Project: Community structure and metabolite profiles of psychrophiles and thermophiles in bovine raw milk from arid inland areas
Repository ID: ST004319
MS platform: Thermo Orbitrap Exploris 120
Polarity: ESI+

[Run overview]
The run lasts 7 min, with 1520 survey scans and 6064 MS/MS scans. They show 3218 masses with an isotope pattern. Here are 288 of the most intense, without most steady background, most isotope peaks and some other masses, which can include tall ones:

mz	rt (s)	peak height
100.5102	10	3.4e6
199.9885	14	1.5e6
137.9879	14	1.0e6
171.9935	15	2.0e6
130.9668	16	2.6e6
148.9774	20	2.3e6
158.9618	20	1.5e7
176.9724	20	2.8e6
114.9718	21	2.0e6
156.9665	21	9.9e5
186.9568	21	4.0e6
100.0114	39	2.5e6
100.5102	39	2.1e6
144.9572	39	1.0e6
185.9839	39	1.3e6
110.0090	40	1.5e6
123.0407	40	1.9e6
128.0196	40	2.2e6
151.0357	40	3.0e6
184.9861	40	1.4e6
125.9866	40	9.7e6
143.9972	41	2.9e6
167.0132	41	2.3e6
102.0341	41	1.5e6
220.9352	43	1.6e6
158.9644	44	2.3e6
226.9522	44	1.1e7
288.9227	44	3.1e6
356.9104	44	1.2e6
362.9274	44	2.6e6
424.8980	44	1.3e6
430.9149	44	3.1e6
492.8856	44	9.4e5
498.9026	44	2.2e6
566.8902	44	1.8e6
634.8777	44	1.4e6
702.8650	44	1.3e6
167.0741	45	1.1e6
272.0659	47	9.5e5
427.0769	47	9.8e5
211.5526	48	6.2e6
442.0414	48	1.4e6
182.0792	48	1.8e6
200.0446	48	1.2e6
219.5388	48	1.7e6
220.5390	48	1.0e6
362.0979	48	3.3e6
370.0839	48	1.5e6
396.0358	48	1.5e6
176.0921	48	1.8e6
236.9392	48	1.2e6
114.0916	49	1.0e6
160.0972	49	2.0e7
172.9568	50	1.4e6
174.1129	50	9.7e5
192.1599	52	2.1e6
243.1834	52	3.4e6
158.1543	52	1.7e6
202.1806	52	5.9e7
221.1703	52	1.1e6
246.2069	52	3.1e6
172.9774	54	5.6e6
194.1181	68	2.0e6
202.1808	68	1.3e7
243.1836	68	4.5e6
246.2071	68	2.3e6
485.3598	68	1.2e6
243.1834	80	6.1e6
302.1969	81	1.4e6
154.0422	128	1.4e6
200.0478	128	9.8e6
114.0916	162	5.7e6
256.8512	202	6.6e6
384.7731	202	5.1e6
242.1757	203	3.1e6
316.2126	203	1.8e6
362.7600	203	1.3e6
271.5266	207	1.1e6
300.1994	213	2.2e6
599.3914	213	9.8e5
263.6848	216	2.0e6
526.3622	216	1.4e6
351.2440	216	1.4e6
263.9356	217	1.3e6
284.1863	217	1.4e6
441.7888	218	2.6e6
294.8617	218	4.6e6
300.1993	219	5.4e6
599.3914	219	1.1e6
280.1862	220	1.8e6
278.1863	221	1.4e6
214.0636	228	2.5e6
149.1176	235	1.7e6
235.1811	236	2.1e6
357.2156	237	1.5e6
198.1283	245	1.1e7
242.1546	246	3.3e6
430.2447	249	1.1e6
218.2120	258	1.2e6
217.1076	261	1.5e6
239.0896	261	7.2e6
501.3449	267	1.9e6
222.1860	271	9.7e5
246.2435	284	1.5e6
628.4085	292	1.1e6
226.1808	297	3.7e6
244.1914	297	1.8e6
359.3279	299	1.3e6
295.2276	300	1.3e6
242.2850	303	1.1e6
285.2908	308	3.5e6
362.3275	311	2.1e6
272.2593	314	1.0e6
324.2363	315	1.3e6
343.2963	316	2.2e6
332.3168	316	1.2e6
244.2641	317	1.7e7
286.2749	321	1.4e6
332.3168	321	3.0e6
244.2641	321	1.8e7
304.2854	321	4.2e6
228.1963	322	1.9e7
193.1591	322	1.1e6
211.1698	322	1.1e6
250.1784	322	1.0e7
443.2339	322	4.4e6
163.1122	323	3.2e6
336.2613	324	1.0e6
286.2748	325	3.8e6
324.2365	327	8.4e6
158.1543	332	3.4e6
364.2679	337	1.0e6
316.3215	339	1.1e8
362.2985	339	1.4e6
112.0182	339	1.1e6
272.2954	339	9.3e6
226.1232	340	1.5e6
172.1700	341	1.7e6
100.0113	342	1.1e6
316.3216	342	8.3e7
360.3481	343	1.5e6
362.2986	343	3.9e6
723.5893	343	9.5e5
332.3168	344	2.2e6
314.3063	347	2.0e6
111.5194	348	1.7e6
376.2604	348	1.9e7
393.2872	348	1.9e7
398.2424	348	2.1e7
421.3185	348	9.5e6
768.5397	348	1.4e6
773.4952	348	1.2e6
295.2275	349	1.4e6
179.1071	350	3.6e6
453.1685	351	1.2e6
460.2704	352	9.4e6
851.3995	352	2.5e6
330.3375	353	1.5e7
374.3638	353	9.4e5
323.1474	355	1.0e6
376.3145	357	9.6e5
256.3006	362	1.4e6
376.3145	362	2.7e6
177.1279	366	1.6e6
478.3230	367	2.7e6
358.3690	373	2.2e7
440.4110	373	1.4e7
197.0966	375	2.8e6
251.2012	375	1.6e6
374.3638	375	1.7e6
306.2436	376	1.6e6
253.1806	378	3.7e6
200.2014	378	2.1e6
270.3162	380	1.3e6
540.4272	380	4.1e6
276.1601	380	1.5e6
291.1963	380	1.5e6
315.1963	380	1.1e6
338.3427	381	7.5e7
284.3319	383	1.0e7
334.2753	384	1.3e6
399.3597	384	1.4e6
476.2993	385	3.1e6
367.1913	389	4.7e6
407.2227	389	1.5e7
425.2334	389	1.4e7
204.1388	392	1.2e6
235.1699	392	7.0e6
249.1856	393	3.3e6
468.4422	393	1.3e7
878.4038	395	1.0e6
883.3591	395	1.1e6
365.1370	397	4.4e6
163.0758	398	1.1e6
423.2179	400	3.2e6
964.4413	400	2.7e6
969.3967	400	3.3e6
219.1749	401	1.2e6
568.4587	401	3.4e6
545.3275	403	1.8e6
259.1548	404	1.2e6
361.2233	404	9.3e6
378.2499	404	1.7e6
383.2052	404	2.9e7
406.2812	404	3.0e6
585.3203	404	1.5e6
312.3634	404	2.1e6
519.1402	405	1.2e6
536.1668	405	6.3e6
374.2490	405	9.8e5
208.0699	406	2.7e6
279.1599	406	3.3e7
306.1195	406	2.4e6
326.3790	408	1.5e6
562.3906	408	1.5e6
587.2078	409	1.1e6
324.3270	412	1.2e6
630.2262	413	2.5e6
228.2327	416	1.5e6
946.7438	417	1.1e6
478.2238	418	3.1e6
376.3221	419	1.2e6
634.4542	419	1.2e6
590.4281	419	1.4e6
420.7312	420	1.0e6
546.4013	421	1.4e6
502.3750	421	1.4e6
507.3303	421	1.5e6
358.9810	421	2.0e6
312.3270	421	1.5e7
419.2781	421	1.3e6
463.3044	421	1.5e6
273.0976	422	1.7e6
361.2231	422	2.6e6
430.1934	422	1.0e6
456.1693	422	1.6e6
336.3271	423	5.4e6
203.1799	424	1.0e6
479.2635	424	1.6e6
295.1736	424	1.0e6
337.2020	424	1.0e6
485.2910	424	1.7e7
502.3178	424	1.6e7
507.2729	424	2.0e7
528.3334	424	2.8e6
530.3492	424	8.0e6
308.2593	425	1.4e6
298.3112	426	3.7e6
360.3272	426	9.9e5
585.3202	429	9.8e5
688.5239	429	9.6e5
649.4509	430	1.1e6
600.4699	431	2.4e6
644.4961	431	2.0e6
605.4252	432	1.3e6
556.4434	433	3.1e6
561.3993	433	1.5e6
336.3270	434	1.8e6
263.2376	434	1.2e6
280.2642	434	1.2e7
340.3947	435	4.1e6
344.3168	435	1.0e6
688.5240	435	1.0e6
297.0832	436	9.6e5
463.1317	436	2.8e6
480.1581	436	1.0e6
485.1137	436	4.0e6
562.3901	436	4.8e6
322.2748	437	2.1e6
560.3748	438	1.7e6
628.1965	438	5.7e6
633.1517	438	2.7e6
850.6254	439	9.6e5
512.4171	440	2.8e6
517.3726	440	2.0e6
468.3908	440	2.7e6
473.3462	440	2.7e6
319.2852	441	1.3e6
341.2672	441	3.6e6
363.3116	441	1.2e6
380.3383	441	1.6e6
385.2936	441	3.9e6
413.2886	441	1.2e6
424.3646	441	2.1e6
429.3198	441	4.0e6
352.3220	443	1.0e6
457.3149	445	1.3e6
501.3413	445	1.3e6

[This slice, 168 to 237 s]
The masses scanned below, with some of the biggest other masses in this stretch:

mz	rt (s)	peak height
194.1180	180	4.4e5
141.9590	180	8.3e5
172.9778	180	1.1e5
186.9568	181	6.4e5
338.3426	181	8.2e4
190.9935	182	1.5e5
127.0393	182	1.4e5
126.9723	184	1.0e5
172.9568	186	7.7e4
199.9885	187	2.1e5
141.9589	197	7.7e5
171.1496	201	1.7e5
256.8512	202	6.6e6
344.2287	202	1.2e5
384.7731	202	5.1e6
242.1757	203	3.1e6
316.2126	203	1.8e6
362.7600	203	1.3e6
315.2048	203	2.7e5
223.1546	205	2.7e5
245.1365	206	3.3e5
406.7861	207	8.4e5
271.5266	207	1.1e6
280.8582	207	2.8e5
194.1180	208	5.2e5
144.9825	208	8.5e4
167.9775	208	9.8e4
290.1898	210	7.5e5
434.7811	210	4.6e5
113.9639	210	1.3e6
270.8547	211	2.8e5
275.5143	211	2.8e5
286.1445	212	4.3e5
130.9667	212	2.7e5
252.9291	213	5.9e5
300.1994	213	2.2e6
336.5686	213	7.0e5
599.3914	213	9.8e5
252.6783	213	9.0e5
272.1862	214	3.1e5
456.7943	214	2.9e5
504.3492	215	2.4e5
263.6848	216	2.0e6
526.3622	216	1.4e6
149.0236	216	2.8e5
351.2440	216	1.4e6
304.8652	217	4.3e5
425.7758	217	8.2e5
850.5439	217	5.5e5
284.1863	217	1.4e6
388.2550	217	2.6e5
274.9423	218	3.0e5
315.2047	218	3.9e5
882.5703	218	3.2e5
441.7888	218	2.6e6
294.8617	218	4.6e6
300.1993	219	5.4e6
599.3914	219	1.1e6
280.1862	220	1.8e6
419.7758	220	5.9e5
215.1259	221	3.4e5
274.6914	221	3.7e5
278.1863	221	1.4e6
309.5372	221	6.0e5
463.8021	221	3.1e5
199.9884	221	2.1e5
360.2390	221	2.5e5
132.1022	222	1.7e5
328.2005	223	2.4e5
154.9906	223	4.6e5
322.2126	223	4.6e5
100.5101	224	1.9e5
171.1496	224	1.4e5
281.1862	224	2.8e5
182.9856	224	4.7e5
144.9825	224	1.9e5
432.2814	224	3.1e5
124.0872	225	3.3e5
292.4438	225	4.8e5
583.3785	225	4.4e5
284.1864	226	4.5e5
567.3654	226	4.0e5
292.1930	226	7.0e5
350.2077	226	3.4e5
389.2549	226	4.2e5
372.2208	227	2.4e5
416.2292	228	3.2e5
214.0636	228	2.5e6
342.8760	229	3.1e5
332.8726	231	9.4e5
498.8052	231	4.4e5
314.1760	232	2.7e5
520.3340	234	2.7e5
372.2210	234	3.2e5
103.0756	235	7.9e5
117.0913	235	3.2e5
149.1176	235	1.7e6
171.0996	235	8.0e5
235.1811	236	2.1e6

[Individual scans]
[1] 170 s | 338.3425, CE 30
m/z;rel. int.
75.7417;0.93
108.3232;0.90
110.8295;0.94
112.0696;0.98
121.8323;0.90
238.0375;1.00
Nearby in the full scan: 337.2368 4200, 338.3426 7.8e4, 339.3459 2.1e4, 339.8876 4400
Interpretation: Composition C22H44NO+; not identified further. A better scan would help confirm this. Much of the strong signal is not assigned to this ion.

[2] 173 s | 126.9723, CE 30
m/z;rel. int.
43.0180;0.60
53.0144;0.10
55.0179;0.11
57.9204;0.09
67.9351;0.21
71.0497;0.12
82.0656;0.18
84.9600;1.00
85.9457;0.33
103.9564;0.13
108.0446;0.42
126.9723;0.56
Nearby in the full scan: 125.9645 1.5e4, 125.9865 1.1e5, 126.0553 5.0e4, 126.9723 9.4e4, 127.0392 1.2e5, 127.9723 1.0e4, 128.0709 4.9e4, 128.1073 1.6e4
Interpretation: Likely inorganic or metal-containing ion. Confidence 0.80. The spectrum may be mixed.

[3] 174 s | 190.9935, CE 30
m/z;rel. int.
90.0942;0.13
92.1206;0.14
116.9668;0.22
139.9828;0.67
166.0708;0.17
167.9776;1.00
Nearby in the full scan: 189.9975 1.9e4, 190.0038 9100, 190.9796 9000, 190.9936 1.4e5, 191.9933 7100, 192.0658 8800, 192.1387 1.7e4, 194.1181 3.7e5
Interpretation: Likely inorganic or metal-containing ion. Confidence 0.80.

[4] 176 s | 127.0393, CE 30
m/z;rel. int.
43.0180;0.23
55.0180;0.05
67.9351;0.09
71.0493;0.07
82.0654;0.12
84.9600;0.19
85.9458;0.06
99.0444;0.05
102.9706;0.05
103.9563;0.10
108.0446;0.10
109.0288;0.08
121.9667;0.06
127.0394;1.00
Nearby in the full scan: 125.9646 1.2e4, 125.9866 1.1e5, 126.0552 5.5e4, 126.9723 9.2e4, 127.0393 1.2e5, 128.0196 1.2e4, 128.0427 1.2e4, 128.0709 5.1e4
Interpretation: Losses from the precursor: H2O to 109.0288, CO to 99.0444. Low-mass fragments fit 109.0288 C6H5O2+, 99.0444 C5H7O2+, 71.0493 C4H7O+, 55.0180 C3H3O+, 43.0180 C2H3O+.

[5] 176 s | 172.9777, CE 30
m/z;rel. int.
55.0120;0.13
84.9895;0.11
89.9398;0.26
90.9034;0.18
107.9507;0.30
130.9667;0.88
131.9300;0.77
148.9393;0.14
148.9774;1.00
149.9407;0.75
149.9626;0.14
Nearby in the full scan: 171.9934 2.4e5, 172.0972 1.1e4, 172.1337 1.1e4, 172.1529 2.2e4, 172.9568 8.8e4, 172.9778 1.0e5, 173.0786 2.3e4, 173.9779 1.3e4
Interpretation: Likely inorganic or metal-containing ion. Confidence 0.80. The spectrum may be mixed.

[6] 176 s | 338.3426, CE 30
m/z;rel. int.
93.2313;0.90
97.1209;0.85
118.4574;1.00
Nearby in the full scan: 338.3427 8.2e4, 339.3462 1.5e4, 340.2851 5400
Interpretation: Composition C22H44NO+; not identified further. A better scan would help confirm this. Much of the strong signal is not assigned to this ion.

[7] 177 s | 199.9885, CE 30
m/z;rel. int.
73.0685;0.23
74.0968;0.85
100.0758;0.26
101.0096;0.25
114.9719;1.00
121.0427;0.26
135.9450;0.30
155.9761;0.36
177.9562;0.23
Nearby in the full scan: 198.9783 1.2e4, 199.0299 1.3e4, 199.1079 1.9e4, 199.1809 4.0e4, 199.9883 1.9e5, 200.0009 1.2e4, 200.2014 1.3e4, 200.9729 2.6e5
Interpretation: Likely inorganic or metal-containing ion. Confidence 0.80.

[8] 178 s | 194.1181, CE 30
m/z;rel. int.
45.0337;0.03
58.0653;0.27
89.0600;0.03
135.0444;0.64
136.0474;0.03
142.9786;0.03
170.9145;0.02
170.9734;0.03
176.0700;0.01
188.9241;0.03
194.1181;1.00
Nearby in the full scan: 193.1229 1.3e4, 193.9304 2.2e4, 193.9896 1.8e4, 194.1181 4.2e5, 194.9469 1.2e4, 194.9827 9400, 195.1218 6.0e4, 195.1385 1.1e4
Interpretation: Tentatively (4-carboxyphenyl)methyl-trimethylazanium, C[N+](C)(C)Cc1ccc(C(=O)O)cc1 (C11H16NO2, [M]+). Confidence 0.56.
Ranked candidates for C11H16NO2 [M]+: (4-carboxyphenyl)methyl-trimethylazanium, C[N+](C)(C)Cc1ccc(C(=O)O)cc1 0.56 | (3-carboxyphenyl)methyl-trimethylazanium, C[N+](C)(C)Cc1cccc(C(=O)O)c1 0.06 | none of these 0.38
Fragment ions: 194.1181: C11H16NO2+ (precursor) | 135.0444: C8H7O2+ loss of C3H9N | 58.0653: C3H8N+ | 45.0337: C2H5O+

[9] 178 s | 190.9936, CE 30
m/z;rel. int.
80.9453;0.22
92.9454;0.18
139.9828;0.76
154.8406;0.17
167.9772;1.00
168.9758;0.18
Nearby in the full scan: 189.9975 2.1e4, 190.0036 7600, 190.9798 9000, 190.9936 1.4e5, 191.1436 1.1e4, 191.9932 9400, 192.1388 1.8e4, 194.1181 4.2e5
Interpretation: Likely inorganic or metal-containing ion. A better scan would help confirm this. Confidence 0.78.

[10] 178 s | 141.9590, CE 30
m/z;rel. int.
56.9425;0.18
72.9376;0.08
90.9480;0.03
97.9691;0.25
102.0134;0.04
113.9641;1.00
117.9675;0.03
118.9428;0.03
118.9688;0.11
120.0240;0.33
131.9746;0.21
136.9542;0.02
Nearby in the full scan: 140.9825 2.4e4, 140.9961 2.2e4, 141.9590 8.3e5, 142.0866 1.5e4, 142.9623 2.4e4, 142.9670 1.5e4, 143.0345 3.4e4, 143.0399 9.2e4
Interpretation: Likely inorganic or metal-containing ion. Confidence 0.80.

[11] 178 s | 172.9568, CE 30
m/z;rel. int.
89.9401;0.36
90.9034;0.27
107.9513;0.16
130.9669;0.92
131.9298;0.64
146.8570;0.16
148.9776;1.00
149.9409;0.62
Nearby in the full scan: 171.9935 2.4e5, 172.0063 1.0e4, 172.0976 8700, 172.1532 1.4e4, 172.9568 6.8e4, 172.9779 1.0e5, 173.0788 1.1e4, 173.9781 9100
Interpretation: Likely inorganic or metal-containing ion. Confidence 0.80. The spectrum may be mixed.

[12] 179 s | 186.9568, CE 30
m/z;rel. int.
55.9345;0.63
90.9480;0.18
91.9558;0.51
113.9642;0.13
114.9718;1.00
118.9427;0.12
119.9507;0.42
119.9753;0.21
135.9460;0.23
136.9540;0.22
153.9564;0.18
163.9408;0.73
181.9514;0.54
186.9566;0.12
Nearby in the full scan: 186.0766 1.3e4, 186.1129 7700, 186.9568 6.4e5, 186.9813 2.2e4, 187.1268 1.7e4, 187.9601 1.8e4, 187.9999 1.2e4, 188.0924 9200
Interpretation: Likely inorganic or metal-containing ion. Confidence 0.80.

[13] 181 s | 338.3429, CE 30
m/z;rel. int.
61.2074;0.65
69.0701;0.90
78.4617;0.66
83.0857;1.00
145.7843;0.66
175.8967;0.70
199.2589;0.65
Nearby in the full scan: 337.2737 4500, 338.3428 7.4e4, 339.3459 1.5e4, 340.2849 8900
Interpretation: Composition C22H44NO+; not identified further. Much of the strong signal is not assigned to this ion.

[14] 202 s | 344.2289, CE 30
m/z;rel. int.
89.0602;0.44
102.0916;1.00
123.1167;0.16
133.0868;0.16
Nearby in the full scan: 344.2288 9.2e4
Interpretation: Composition C14H34NO8+; not identified further. Confidence 0.98. Class: Organooxygen compounds.
Fragment ions: 133.0868: C6H13O3+ | 123.1167: C9H15+ | 89.0602: C4H9O2+

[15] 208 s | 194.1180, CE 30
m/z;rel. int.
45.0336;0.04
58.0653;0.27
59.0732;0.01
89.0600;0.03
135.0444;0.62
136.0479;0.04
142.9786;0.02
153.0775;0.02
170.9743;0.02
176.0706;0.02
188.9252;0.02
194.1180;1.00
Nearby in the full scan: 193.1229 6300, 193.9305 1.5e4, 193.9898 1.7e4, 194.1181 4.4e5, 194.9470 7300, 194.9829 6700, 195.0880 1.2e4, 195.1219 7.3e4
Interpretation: Tentatively (4-carboxyphenyl)methyl-trimethylazanium, C[N+](C)(C)Cc1ccc(C(=O)O)cc1 (C11H16NO2, [M]+). Confidence 0.56.
Ranked candidates for C11H16NO2 [M]+: (4-carboxyphenyl)methyl-trimethylazanium, C[N+](C)(C)Cc1ccc(C(=O)O)cc1 0.56 | (3-carboxyphenyl)methyl-trimethylazanium, C[N+](C)(C)Cc1cccc(C(=O)O)c1 0.06 | none of these 0.38
Fragment ions: 194.1180: C11H16NO2+ (precursor) | 135.0444: C8H7O2+ loss of C3H9N | 58.0653: C3H8N+ | 45.0336: C2H5O+

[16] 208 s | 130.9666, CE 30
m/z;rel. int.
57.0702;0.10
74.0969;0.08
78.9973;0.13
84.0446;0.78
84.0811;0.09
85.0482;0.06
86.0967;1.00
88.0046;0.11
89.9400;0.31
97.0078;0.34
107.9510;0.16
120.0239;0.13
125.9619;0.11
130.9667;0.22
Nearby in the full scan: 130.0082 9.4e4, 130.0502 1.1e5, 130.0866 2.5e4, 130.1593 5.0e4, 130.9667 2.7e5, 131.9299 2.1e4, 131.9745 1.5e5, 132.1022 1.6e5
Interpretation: Unassigned.

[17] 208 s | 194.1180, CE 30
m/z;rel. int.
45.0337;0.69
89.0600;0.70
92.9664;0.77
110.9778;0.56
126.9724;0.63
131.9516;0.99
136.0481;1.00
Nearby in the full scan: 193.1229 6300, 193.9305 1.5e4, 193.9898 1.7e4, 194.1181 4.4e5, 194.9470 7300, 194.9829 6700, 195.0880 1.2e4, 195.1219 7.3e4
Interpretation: Composition C11H16NO2+; not identified further. A better scan would help confirm this. Much of the strong signal is not assigned to this ion.

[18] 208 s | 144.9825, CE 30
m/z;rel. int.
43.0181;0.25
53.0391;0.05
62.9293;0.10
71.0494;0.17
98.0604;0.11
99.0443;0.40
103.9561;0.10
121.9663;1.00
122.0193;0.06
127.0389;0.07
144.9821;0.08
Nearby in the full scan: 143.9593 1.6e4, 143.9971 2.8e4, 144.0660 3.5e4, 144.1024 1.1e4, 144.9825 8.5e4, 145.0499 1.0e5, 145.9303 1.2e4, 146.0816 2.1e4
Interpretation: No confident match or formula. The spectrum may be mixed.

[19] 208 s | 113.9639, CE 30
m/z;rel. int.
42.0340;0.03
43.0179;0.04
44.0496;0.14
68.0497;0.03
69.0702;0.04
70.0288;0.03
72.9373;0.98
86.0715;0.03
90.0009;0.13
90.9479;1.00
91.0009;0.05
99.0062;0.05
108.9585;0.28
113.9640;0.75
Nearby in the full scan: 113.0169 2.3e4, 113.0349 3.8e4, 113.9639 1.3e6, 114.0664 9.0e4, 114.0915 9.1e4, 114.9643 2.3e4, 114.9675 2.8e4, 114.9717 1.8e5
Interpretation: Reads as iron adduct ion (FeC2H4NO+). Confidence 0.97.

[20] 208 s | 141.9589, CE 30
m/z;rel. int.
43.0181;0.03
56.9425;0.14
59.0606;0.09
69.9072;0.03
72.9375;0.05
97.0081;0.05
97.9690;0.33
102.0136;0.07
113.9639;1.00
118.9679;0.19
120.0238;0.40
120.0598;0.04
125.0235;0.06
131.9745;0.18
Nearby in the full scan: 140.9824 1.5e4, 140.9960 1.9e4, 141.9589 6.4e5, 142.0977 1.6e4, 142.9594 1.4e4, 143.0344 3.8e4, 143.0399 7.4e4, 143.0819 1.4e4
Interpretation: Likely inorganic or metal-containing ion. Confidence 0.80.

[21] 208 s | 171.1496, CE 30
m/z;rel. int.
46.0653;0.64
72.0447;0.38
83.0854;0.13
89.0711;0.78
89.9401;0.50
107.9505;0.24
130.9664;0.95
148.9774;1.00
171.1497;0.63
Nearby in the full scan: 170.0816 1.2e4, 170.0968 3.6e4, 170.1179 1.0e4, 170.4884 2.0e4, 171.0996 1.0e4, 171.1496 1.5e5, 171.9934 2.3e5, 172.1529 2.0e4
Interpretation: Ion formula probably C9H19N2O+.

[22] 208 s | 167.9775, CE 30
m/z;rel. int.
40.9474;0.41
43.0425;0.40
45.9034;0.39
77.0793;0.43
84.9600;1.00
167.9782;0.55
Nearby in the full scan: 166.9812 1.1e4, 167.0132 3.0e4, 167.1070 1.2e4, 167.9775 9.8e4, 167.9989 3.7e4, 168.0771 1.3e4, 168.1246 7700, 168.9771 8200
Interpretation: Likely inorganic or metal-containing ion. Confidence 0.65.

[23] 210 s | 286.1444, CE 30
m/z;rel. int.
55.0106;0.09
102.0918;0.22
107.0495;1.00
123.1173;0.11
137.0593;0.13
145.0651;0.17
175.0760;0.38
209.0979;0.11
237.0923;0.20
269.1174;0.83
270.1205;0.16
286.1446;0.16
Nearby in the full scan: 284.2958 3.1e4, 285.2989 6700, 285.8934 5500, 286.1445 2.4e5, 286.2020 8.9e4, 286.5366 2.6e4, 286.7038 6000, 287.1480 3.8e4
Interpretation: Level 2: Coclaurine | C17H19NO3 | [M+H]+ | COc1cc2c(cc1O)C(Cc1ccc(O)cc1)NCC2.
Fragment ions: 286.1446: C17H20NO3+ (precursor) | 269.1174: C17H17O3+ loss of NH3 | 237.0923: C16H13O2+ | 175.0760: C11H11O2+ | 145.0651: C10H9O+ | 137.0593: C8H9O2+ | 107.0495: C7H7O+ hydroxybenzyl

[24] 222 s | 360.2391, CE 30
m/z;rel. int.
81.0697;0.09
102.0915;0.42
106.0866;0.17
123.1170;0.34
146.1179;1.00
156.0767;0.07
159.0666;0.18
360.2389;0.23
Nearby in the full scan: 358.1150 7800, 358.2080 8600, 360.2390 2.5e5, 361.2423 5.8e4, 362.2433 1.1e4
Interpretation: Likely formula C18H33NO6 ([M+H]+, ion C18H34NO6+). Confidence 0.98.
Ranked candidates for C18H33NO6 [M+H]+: COC(=O)CCC(=O)OC1CC(C)(C)N(OCC(C)(C)O)C(C)(C)C1 0.04 | CC(C)(O)CON1C(C)(C)CC(OC(=O)CCCC(=O)O)CC1(C)C 0.03 | CC1(C)CC(O)CC(C)(C)N1CCOCCOC(=O)CCCC(=O)O (in silico) 0.03 | none of these 0.90
Fragment ions: 360.2389: C18H34NO6+ (precursor) | 146.1179: C7H16NO2+ | 123.1170: C9H15+ | 106.0866: C4H12NO2+ | 102.0915: C5H12NO+ | 81.0697: C6H9+

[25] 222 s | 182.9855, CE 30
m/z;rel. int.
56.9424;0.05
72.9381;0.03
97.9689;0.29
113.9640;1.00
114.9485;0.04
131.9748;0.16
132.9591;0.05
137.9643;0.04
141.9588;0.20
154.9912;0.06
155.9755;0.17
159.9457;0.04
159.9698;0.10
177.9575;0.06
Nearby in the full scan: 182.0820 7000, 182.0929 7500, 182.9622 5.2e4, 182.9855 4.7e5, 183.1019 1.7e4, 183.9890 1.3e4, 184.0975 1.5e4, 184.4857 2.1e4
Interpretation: Likely inorganic or metal-containing ion. Confidence 0.80.

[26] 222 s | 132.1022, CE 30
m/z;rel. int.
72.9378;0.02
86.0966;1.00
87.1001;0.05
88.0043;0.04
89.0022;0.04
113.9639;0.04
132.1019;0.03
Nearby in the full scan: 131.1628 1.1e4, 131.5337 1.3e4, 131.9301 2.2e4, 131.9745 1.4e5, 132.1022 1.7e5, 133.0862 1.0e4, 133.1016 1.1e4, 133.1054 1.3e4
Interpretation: [M+H]+ of C6H13NO2; a weak lead is Leucine, CC(C)CC(N)C(=O)O or something close to it. Confidence 0.61. Class: Carboxylic acids and derivatives. The spectrum may be mixed.
Fragment ions: 132.1019: C6H14NO2+ (precursor) | 86.0966: C5H12N+ loss of CH2O2

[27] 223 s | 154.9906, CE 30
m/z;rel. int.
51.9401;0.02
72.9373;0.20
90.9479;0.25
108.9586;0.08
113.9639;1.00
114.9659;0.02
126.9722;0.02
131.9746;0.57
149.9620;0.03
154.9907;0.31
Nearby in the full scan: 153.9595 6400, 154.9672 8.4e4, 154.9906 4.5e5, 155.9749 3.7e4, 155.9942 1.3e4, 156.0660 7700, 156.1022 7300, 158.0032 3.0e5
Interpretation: Likely inorganic or metal-containing ion. Confidence 0.80.

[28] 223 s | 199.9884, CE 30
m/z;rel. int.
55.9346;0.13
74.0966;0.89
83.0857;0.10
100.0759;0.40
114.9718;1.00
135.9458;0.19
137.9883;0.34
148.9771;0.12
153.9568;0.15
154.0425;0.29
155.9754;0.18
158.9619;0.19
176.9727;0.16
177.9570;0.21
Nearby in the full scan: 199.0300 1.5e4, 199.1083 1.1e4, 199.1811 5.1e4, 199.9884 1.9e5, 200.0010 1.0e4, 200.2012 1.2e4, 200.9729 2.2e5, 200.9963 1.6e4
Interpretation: Reads as iron adduct ion (FeC5H8N2O3+). Confidence 0.95.

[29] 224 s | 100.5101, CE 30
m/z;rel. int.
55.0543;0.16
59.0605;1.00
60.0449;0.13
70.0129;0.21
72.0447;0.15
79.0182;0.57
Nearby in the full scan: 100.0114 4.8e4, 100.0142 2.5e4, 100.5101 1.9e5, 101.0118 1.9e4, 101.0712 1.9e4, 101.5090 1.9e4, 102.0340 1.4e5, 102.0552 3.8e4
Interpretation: No annotation.

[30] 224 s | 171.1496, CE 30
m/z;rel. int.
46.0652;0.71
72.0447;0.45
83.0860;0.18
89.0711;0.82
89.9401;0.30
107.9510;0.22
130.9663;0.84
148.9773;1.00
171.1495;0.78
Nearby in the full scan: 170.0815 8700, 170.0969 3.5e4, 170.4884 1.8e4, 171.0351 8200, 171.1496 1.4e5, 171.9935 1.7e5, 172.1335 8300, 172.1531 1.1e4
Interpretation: Ion formula probably C9H19N2O+.

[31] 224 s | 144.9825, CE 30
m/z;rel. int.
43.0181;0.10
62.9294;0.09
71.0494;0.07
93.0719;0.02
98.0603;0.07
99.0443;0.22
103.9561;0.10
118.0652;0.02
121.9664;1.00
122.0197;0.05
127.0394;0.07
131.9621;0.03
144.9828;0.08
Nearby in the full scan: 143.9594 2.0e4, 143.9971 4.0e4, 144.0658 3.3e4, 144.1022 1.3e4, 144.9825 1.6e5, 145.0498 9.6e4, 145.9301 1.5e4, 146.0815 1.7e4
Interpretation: Likely inorganic or metal-containing ion. Confidence 0.80.

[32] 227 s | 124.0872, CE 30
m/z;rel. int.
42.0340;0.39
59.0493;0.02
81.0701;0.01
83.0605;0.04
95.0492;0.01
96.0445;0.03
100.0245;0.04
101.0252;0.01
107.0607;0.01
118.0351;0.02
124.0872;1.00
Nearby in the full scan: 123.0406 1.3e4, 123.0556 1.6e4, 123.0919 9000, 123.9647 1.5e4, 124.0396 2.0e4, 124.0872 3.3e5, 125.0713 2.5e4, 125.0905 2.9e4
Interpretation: Likely formula C6H9N3 ([M+H]+, ion C6H10N3+). Confidence 0.91.
Ranked candidates for C6H9N3 [M+H]+: 2,4,6-trimethyl-1,3,5-triazine, Cc1nc(C)nc(C)n1 0.43 | 3,3'-Iminobispropanenitrile, N#CCCNCCC#N 0.10 | 2,5-dimethylpyrimidin-4-amine, Cc1ncc(C)c(N)n1 0.03 | none of these 0.44
Fragment ions: 124.0872: C6H10N3+ (precursor) | 83.0605: C4H7N2+ loss of C2H3N | 42.0340: C2H4N+ loss of C4H6N2

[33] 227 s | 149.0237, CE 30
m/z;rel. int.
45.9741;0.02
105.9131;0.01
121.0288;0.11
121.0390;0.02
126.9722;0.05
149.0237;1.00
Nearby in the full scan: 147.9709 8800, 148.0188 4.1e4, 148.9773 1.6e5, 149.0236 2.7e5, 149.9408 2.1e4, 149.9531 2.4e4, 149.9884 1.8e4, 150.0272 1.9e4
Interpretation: Composition C8H5O3+; not identified further. Confidence 0.95.
Fragment ions: 149.0237: C8H5O3+ (precursor) | 121.0288: C7H5O2+ loss of CO

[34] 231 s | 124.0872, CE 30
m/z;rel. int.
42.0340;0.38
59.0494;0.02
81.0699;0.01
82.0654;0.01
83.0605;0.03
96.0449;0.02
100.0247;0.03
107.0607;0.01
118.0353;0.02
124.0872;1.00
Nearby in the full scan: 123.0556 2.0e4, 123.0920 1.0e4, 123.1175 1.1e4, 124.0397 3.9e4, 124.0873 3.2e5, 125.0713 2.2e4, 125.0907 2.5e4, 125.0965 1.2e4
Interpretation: Likely formula C6H9N3 ([M+H]+, ion C6H10N3+). Confidence 0.91.
Ranked candidates for C6H9N3 [M+H]+: 2,4,6-trimethyl-1,3,5-triazine, Cc1nc(C)nc(C)n1 0.43 | 3,3'-Iminobispropanenitrile, N#CCCNCCC#N 0.10 | 2,5-dimethylpyrimidin-4-amine, Cc1ncc(C)c(N)n1 0.03 | none of these 0.44
Fragment ions: 124.0872: C6H10N3+ (precursor) | 83.0605: C4H7N2+ loss of C2H3N | 42.0340: C2H4N+ loss of C4H6N2

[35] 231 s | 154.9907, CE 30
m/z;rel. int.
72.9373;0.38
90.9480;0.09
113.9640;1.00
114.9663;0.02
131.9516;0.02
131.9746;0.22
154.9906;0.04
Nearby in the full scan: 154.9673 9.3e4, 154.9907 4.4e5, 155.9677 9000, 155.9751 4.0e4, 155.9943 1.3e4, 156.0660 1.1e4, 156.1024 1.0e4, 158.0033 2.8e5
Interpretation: Likely inorganic or metal-containing ion. Confidence 0.80.

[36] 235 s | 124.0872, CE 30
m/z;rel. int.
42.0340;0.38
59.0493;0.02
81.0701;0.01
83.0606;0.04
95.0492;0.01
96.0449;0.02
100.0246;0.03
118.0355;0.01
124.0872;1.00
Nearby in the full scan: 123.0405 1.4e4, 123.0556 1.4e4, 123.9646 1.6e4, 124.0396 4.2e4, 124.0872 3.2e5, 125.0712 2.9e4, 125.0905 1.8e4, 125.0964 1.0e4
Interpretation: Likely formula C6H9N3 ([M+H]+, ion C6H10N3+). Confidence 0.91.
Ranked candidates for C6H9N3 [M+H]+: 2,4,6-trimethyl-1,3,5-triazine, Cc1nc(C)nc(C)n1 0.43 | 3,3'-Iminobispropanenitrile, N#CCCNCCC#N 0.10 | 2,5-dimethylpyrimidin-4-amine, Cc1ncc(C)c(N)n1 0.03 | none of these 0.44
Fragment ions: 124.0872: C6H10N3+ (precursor) | 83.0606: C4H7N2+ loss of C2H3N | 42.0340: C2H4N+ loss of C4H6N2

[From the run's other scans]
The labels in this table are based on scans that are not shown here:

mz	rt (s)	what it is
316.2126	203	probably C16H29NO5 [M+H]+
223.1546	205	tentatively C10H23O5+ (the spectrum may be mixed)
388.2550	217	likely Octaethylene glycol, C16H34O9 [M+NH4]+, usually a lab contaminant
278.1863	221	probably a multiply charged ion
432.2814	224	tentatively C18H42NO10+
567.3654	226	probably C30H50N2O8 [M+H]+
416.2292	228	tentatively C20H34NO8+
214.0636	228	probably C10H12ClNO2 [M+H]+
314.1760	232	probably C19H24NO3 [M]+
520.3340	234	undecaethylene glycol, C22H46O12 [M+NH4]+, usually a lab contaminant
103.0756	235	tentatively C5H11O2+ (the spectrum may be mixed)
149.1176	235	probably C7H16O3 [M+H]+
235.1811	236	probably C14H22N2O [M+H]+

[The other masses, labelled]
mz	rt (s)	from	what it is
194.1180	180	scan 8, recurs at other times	tentatively (4-carboxyphenyl)methyl-trimethylazanium, C11H16NO2 [M]+, usually a lab contaminant (perhaps background, or a peak's tail)
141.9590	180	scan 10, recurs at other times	probably an inorganic or metal-containing ion (perhaps background, or a peak's tail)
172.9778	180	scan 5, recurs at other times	probably an inorganic or metal-containing ion (perhaps background, or a peak's tail)
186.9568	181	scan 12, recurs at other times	probably an inorganic or metal-containing ion (perhaps background, or a peak's tail)
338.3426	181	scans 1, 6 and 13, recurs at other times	probably C22H44NO+ (the spectrum may be mixed) (perhaps background, or a peak's tail)
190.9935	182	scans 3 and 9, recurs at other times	probably an inorganic or metal-containing ion (perhaps background, or a peak's tail)
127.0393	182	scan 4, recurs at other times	not assigned (perhaps background, or a peak's tail)
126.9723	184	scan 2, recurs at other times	probably an inorganic or metal-containing ion (perhaps background, or a peak's tail)
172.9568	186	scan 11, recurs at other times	probably an inorganic or metal-containing ion (perhaps background, or a peak's tail)
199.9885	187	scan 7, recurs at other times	probably an inorganic or metal-containing ion (perhaps background, or a peak's tail)
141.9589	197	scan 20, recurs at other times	probably an inorganic or metal-containing ion (perhaps background, or a peak's tail)
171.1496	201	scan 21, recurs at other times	tentatively C9H19N2O+ (perhaps background, or a peak's tail)
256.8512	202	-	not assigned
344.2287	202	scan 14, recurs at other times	C14H34NO8+ (perhaps background, or a peak's tail)
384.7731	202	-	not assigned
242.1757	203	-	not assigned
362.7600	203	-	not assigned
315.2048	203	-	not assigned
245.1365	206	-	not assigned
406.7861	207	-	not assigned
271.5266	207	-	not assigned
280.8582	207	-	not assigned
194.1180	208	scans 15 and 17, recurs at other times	tentatively (4-carboxyphenyl)methyl-trimethylazanium, C11H16NO2 [M]+, usually a lab contaminant (perhaps background, or a peak's tail)
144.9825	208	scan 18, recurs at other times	not assigned (perhaps background, or a peak's tail)
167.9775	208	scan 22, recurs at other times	probably an inorganic or metal-containing ion (perhaps background, or a peak's tail)
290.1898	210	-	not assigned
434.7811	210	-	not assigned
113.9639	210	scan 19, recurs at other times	probably an iron adduct ion (perhaps background, or a peak's tail)
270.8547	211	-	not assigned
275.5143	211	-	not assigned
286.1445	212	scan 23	putatively Coclaurine, C17H19NO3 [M+H]+
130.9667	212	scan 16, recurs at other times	not assigned (perhaps background, or a peak's tail)
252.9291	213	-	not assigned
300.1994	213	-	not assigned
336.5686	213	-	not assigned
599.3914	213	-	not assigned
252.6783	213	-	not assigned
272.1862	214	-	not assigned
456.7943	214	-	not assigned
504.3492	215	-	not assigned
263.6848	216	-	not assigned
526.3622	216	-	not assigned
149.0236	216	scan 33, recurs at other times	C8H5O3+ (perhaps background, or a peak's tail)
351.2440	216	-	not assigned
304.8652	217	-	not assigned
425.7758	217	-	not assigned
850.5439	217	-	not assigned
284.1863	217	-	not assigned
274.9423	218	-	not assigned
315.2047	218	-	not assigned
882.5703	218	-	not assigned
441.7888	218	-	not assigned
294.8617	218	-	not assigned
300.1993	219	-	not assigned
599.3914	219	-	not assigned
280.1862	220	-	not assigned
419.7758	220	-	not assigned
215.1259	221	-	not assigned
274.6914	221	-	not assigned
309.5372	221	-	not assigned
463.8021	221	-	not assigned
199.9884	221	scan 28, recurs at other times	probably an iron adduct ion (perhaps background, or a peak's tail)
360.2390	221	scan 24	probably C18H33NO6 [M+H]+
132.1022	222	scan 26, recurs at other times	tentatively Leucine or an isomer, C6H13NO2 [M+H]+ (the spectrum may be mixed) (perhaps background, or a peak's tail)
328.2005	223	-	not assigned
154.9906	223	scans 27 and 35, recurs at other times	probably an inorganic or metal-containing ion (perhaps background, or a peak's tail)
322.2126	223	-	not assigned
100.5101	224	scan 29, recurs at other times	not assigned (perhaps background, or a peak's tail)
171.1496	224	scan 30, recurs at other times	tentatively C9H19N2O+ (perhaps background, or a peak's tail)
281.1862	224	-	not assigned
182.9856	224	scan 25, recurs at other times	probably an inorganic or metal-containing ion (perhaps background, or a peak's tail)
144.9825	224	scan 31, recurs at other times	probably an inorganic or metal-containing ion (perhaps background, or a peak's tail)
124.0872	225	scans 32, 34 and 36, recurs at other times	probably C6H9N3 [M+H]+ (perhaps background, or a peak's tail)
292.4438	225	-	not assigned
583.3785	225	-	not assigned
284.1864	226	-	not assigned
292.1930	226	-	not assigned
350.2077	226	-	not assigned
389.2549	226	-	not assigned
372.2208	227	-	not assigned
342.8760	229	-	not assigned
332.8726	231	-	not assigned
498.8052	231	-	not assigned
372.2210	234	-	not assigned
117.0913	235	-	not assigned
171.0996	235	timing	probably [M+Na]+ of the molecule that gives 149.1176 (C7H16O3)

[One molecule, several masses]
- At 235 s, 2 masses probably come from one molecule, C7H16O3: 149.1176 [M+H]+ and 171.0996 [M+Na]+.